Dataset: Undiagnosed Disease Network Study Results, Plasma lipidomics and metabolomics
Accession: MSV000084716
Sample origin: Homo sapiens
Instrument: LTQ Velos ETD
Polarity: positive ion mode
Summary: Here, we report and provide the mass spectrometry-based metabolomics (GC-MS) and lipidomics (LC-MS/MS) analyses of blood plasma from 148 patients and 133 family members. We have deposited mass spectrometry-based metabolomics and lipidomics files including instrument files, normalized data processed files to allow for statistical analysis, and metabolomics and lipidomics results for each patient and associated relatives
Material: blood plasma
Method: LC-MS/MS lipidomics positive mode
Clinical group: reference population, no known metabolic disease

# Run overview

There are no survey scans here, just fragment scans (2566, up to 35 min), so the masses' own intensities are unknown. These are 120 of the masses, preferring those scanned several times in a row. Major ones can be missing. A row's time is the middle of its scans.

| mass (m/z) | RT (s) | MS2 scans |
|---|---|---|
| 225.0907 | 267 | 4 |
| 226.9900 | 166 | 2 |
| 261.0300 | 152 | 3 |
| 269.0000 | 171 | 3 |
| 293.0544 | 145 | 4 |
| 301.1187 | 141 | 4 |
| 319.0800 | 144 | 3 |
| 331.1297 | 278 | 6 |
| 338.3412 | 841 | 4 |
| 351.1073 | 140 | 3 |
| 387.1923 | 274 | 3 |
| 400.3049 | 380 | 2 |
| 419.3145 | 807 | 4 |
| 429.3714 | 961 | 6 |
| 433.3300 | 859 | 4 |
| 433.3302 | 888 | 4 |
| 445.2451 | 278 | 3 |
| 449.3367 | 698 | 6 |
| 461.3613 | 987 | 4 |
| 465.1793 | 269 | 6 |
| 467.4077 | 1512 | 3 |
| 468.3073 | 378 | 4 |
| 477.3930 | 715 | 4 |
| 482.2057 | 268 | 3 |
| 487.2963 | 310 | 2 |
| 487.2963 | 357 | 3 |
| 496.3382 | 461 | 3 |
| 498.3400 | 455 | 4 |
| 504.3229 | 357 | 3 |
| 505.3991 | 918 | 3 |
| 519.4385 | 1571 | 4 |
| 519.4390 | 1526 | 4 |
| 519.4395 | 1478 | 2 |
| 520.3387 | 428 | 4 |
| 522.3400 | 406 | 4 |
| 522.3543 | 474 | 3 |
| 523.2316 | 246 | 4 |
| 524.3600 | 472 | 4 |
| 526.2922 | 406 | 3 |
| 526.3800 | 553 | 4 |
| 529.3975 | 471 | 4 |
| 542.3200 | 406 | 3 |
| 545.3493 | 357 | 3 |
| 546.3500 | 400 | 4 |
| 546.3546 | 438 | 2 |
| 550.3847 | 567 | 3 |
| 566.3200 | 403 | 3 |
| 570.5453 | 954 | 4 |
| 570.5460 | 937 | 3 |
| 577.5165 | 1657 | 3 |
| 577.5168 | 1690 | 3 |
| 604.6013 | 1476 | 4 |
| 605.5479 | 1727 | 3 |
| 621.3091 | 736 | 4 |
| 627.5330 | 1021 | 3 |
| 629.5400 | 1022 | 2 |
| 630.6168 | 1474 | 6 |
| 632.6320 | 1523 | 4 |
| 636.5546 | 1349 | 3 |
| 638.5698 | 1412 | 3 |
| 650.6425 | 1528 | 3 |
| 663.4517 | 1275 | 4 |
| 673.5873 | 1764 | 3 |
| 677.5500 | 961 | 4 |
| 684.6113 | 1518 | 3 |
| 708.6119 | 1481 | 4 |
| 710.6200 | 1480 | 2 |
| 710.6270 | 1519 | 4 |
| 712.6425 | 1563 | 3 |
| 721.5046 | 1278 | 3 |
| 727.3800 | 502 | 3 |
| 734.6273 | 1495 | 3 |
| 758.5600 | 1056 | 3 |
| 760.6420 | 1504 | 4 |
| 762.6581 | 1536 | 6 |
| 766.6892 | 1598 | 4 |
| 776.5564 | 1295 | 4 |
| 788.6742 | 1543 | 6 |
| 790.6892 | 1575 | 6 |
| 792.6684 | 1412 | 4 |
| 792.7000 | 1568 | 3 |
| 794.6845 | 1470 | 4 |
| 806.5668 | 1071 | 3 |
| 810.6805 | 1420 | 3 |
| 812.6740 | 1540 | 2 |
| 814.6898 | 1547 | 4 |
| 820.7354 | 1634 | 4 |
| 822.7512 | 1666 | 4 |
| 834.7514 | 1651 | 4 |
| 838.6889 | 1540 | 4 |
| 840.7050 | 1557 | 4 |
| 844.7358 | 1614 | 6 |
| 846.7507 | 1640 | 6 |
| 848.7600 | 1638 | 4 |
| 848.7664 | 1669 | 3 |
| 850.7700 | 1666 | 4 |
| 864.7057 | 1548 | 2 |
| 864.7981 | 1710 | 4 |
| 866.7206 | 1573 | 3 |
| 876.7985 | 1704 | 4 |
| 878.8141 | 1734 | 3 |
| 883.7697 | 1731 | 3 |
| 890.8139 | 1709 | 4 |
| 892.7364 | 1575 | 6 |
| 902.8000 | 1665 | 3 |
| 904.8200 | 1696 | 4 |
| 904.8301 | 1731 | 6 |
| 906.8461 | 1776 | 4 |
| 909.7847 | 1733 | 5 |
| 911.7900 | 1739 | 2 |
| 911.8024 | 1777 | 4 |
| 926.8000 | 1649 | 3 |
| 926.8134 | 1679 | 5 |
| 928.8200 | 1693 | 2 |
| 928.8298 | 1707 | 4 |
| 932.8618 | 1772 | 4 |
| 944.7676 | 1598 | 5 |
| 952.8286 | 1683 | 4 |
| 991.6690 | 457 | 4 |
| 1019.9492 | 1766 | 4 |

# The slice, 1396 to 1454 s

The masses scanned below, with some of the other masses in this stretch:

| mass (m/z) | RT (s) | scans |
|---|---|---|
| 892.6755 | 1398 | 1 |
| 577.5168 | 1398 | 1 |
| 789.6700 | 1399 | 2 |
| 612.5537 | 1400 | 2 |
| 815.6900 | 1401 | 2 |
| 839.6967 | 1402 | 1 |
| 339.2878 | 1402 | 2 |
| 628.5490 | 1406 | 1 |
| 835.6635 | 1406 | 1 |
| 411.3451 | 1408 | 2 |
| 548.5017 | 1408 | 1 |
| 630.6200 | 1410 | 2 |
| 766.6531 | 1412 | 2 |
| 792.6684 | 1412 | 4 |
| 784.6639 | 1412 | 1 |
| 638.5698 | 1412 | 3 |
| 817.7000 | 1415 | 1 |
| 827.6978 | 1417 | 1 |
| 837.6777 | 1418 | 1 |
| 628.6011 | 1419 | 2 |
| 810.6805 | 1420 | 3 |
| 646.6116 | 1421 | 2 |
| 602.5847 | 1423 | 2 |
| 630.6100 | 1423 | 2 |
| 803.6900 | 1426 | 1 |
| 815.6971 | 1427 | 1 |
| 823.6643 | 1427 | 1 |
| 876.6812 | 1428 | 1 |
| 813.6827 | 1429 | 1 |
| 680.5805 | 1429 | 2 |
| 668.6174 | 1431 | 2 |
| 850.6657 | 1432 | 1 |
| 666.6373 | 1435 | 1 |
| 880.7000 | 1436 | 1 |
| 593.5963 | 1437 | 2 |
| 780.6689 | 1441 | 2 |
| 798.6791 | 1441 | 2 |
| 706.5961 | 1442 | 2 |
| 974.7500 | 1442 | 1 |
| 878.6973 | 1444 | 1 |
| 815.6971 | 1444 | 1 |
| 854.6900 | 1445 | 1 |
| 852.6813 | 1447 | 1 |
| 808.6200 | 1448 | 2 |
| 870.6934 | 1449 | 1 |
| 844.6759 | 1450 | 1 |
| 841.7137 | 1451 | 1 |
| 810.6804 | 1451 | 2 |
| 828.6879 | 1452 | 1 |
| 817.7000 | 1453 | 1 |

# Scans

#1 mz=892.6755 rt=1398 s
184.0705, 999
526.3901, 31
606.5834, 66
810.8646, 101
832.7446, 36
Composition C52H95NO8P+; not identified further.

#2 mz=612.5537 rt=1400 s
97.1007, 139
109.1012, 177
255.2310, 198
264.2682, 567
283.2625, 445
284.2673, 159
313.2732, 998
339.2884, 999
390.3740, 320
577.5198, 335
Composition C37H74NO5+; not identified further. (p = 1.00). Class: Glycerolipids.
Peaks:
  97.1007: C7H13+
  109.1012: C8H13+
  255.2310: C16H31O2+
  264.2682: C18H34N+
  283.2625: C18H35O2+
  313.2732: C19H37O3+
  339.2884: C21H39O3+
  577.5198: C37H69O4+ loss of H2O + NH3

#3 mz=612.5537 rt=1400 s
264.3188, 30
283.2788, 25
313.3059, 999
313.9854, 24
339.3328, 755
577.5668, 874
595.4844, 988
Tentative composition C37H74NO5+. A better scan would help confirm this. Some main peaks are unassigned, so the spectrum may be mixed.

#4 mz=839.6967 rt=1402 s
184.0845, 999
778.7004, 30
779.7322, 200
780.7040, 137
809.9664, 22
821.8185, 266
Ion C49H96N2O6P+, likely [M+H]+ of C49H95N2O6P; structure open. (p = 0.86). Class: Sphingolipids. A better scan would help confirm this.
Peaks:
  184.0845: C8H12N2O3+•

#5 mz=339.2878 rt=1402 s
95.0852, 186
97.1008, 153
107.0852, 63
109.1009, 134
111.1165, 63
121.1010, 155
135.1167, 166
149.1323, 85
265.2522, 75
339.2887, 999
Composition C21H39O3+; not identified further. May be an in-source fragment. (p = 1.00).
Peaks:
  95.0852: C7H11+
  97.1008: C7H13+
  107.0852: C8H11+
  109.1009: C8H13+
  111.1165: C8H15+
  121.1010: C9H13+
  135.1167: C10H15+
  149.1323: C11H17+ loss of C10H22O3
  265.2522: C18H33O+ loss of C3H6O2
  339.2887: C21H39O3+ (precursor)

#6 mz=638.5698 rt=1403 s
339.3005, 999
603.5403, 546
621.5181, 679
Tentative composition C39H76NO5+. Some main peaks are unassigned, so the spectrum may be mixed.

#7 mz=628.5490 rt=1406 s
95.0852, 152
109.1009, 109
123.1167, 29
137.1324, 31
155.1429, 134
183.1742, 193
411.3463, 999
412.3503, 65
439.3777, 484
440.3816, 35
[M+NH4]+ of TG 34:0, C37H70O6 (rule-based lipid annotation).
Peaks:
  95.0852: C7H11+
  109.1009: C8H13+
  155.1429: C10H19O+
  183.1742: C12H23O+
  411.3463: C25H47O4+
  439.3777: C27H51O4+ loss of C10H23NO2

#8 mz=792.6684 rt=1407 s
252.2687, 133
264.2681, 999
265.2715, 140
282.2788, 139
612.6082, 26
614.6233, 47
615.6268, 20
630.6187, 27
Tentatively the lipid HexCer 42:2;O2 (C48H91NO8, [M+H-H2O]+). (p = 0.70).
Peaks:
  252.2687: C17H34N+
  264.2681: C18H34N+
  282.2788: C18H36NO+
  614.6233: C42H80NO+ loss of C6H10O6

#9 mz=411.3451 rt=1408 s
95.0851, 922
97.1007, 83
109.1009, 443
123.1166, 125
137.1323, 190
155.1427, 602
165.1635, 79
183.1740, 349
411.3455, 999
Composition C25H47O4+; not identified further. (p = 0.99).
Peaks:
  95.0851: C7H11+
  97.1007: C7H13+
  109.1009: C8H13+
  123.1166: C9H15+
  137.1323: C10H17+
  155.1427: C10H19O+
  165.1635: C12H21+
  183.1740: C12H23O+
  411.3455: C25H47O4+ (precursor)

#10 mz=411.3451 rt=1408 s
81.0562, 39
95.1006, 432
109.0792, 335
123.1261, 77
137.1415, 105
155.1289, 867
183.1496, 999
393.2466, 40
Composition C25H47O4+; not identified further. A better scan would help confirm this.

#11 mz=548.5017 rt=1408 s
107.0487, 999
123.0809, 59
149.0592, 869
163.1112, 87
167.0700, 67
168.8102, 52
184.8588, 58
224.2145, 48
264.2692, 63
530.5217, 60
[M+NH4]+ of C35H62O3; probably Irganox 1076, CCCCCCCCCCCCCCCCCCOC(=O)CCc1cc(C(C)(C)C)c(O)c(C(C)(C)C)c1 or a near isomer. (p = 0.79). Class: Fatty Acyls.
Peaks:
  107.0487: C7H7O+
  123.0809: C8H11O+
  149.0592: C9H9O2+
  163.1112: C11H15O+
  167.0700: C9H11O3+

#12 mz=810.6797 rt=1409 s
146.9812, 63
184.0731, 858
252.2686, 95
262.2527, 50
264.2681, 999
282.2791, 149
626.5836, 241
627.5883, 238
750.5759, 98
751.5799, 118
hexosylceramide; HexCer 18:1;O2/24:1; C48H91NO8; [M+H]+.
Peaks:
  252.2686: C17H34N+
  262.2527: C18H32N+
  264.2681: C18H34N+
  282.2791: C18H36NO+

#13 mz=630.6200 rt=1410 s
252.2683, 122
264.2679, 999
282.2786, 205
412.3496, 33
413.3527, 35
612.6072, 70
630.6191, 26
Tentatively the lipid Cer 42:2;O2 (C42H81NO3, [M+H-H2O]+). (p = 0.66).
Peaks:
  252.2683: C17H34N+
  264.2679: C18H34N+
  282.2786: C18H36NO+
  612.6072: C42H78NO+ loss of H2O
  630.6191: C42H80NO2+ (precursor)

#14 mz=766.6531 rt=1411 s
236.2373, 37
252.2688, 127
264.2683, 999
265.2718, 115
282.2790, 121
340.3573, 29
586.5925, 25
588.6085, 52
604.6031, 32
Ion C46H88NO7+, likely [M+H-H2O]+ of C46H89NO8; structure open. (p = 0.99). Class: Sphingolipids.
Peaks:
  252.2688: C17H34N+
  264.2683: C18H34N+
  282.2790: C18H36NO+
  588.6085: C40H78NO+ loss of C6H10O6

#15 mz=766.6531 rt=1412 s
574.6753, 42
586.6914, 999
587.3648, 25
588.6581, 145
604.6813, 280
Composition C46H88NO7+; not identified further. A better scan would help confirm this. Some main peaks are unassigned, so the spectrum may be mixed.

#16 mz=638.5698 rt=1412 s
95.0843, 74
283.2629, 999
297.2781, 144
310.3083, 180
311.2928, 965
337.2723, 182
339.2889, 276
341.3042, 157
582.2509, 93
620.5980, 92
Ion C39H76NO5+, likely [M+NH4]+ of C39H72O5; structure open. (p = 0.94). Class: Glycerolipids.
Peaks:
  283.2629: C18H35O2+
  297.2781: C19H37O2+
  311.2928: C20H39O2+
  337.2723: C21H37O3+
  339.2889: C21H39O3+
  341.3042: C21H41O3+

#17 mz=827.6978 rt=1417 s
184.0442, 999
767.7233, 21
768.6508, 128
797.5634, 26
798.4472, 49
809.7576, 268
Tentatively the lipid SM 43:2;O2 (C48H95N2O6P, [M+H]+). A better scan would help confirm this. (p = 0.68)

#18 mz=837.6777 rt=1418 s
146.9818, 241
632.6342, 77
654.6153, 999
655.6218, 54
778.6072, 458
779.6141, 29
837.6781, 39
Likely the lipid SM 42:1;O2 (C47H95N2O6P, [M+Na]+). (p = 0.82).
Peaks:
  146.9818: C2H5NaO4P+
  632.6342: C42H82NO2+
  778.6072: C44H86NNaO6P+ loss of C3H9N
  837.6781: C47H95N2NaO6P+ (precursor)

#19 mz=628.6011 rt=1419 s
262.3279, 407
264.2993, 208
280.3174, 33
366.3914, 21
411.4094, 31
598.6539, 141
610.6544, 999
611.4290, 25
Likely inorganic or metal-containing ion. (p = 0.80)

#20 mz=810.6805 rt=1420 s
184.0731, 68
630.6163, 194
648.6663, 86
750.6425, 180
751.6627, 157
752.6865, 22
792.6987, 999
Tentative composition C48H92NO8+. A better scan would help confirm this. Some main peaks are unassigned, so the spectrum may be mixed.

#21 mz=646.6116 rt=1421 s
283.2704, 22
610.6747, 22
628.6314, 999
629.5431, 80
Composition C42H80NO3+; not identified further. A better scan would help confirm this. Some main peaks are unassigned, so the spectrum may be mixed.

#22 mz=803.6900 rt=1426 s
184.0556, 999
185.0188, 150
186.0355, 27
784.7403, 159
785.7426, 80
Tentative composition C46H94N2O6P+. What was isolated is the M+2 isotope of that ion.

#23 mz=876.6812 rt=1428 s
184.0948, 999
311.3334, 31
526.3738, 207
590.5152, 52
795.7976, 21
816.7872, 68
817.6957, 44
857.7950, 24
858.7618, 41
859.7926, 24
Tentative composition C52H95NO7P+. A better scan would help confirm this.

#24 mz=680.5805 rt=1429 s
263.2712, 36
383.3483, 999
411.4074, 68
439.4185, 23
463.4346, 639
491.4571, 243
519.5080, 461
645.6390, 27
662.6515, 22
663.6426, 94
Tentative composition C41H78NO6+. A better scan would help confirm this.

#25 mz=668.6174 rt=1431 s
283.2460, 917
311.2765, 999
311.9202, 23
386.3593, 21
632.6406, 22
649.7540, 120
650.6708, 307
Tentative composition C41H82NO5+. A better scan would help confirm this. Some main peaks are unassigned, so the spectrum may be mixed.

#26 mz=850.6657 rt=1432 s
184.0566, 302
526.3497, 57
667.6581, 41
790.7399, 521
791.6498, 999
Tentative composition C50H93NO7P+. A better scan would help confirm this.

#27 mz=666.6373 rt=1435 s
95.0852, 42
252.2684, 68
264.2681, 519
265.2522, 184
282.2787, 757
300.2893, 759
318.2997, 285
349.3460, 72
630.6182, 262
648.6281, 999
Ion C42H84NO4+, likely [M+H]+ of C42H83NO4; structure open. (p = 1.00). Class: Sphingolipids.
Peaks:
  95.0852: C7H11+
  252.2684: C17H34N+
  264.2681: C18H34N+
  265.2522: C18H33O+
  282.2787: C18H36NO+
  300.2893: C18H38NO2+
  318.2997: C18H40NO3+
  349.3460: C24H45O+
  630.6182: C42H80NO2+ loss of 2 H2O
  648.6281: C42H82NO3+ loss of H2O

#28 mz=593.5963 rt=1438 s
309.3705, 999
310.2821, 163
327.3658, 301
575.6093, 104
Tentative composition C38H77N2O2+. A better scan would help confirm this. Some main peaks are unassigned, so the spectrum may be mixed.

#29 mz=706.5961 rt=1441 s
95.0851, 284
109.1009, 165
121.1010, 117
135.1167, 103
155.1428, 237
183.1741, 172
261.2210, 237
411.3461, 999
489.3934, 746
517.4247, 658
[M+NH4]+ of TG 40:3, C43H76O6 (rule-based lipid annotation). Only the total of carbons and double bonds is known.
Peaks:
  95.0851: C7H11+
  109.1009: C8H13+
  121.1010: C9H13+
  135.1167: C10H15+
  155.1428: C10H19O+
  183.1741: C12H23O+
  261.2210: C18H29O+
  411.3461: C25H47O4+
  489.3934: C31H53O4+
  517.4247: C33H57O4+ loss of C10H23NO2

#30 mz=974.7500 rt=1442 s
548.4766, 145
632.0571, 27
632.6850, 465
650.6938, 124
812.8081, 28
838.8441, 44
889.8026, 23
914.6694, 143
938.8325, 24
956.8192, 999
Tentative composition C54H104NO13+. A better scan would help confirm this.

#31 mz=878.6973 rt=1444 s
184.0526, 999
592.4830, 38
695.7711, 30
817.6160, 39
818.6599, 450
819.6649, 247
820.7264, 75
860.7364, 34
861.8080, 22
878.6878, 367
Tentatively the lipid PC 44:3 (C52H98NO8P, [M+H-H2O]+). A better scan would help confirm this. (p = 0.67)

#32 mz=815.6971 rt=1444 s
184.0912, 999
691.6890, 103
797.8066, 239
Composition C47H96N2O6P+; not identified further. A better scan would help confirm this. Some main peaks are unassigned, so the spectrum may be mixed.

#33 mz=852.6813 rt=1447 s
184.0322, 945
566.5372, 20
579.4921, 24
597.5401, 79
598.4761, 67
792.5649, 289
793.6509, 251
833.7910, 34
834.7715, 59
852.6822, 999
Composition C50H95NO7P+; not identified further. A better scan would help confirm this.

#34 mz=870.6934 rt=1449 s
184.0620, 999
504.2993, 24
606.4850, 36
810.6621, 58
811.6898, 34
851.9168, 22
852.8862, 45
Tentative composition C50H97NO8P+. A better scan would help confirm this.

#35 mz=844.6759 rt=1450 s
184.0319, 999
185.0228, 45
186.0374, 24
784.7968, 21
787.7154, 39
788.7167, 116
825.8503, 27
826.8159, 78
Tentative composition C48H95NO8P+.

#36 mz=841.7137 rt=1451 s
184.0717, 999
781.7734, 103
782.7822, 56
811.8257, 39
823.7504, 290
[M+H]+ of SM 44:2;O2, C49H97N2O6P (rule-based lipid annotation).

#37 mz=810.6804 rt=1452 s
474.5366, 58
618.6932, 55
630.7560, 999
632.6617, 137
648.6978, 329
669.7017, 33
Tentative composition C48H92NO8+. A better scan would help confirm this. Some main peaks are unassigned, so the spectrum may be mixed.

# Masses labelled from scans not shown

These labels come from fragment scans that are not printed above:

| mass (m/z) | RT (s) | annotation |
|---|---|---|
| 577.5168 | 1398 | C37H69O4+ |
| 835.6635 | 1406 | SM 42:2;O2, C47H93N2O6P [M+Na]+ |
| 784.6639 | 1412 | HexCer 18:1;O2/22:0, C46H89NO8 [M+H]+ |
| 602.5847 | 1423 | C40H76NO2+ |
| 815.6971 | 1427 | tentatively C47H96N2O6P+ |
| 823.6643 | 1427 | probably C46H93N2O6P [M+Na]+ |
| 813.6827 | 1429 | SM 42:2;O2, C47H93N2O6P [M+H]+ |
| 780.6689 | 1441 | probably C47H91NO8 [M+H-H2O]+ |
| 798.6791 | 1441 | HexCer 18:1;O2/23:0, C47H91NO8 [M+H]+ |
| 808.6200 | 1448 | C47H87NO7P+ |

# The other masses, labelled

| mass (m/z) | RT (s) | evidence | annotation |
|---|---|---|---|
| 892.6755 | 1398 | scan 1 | probably C52H95NO8P+ |
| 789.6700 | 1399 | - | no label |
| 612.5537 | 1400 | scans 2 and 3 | C37H74NO5+ |
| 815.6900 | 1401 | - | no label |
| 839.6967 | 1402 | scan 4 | probably C49H95N2O6P [M+H]+ |
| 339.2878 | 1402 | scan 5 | C21H39O3+ |
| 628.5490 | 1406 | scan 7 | TG 34:0, C37H70O6 [M+NH4]+ |
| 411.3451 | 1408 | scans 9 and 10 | C25H47O4+ |
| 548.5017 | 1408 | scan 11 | likely Irganox 1076 or an isomer, C35H62O3 [M+NH4]+, usually a lab contaminant |
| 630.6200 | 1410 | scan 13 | tentatively Cer 42:2;O2, C42H81NO3 [M+H-H2O]+ |
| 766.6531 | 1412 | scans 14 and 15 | probably C46H89NO8 [M+H-H2O]+ |
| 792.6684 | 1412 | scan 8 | tentatively HexCer 42:2;O2, C48H91NO8 [M+H-H2O]+ |
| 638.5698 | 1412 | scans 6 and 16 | probably C39H72O5 [M+NH4]+ |
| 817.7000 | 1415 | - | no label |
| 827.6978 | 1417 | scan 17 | tentatively SM 43:2;O2, C48H95N2O6P [M+H]+ |
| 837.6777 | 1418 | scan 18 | likely SM 42:1;O2, C47H95N2O6P [M+Na]+ |
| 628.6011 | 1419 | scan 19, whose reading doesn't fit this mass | no label |
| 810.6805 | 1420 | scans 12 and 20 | HexCer 18:1;O2/24:1, C48H91NO8 [M+H]+ |
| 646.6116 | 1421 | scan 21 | probably C42H80NO3+ (the spectrum may be mixed) |
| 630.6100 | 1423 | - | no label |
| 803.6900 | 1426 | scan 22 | perhaps an isotope peak of C46H94N2O6P+ |
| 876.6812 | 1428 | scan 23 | tentatively C52H95NO7P+ |
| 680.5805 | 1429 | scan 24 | tentatively C41H78NO6+ |
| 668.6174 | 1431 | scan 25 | tentatively C41H82NO5+ (the spectrum may be mixed) |
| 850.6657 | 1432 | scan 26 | tentatively C50H93NO7P+ |
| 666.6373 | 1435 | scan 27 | probably C42H83NO4 [M+H]+ |
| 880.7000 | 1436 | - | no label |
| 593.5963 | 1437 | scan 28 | tentatively C38H77N2O2+ (the spectrum may be mixed) |
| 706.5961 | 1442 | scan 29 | TG 40:3, C43H76O6 [M+NH4]+ |
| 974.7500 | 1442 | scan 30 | tentatively C54H104NO13+ |
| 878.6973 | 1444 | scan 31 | tentatively PC 44:3, C52H98NO8P [M+H-H2O]+ |
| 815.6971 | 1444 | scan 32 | probably C47H96N2O6P+ (the spectrum may be mixed) |
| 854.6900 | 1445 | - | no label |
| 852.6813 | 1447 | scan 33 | probably C50H95NO7P+ |
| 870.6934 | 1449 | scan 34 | tentatively C50H97NO8P+ |
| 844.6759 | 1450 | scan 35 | tentatively C48H95NO8P+ |
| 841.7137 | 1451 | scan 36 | SM 44:2;O2, C49H97N2O6P [M+H]+ |
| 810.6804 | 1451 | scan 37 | tentatively C48H92NO8+ (the spectrum may be mixed) |
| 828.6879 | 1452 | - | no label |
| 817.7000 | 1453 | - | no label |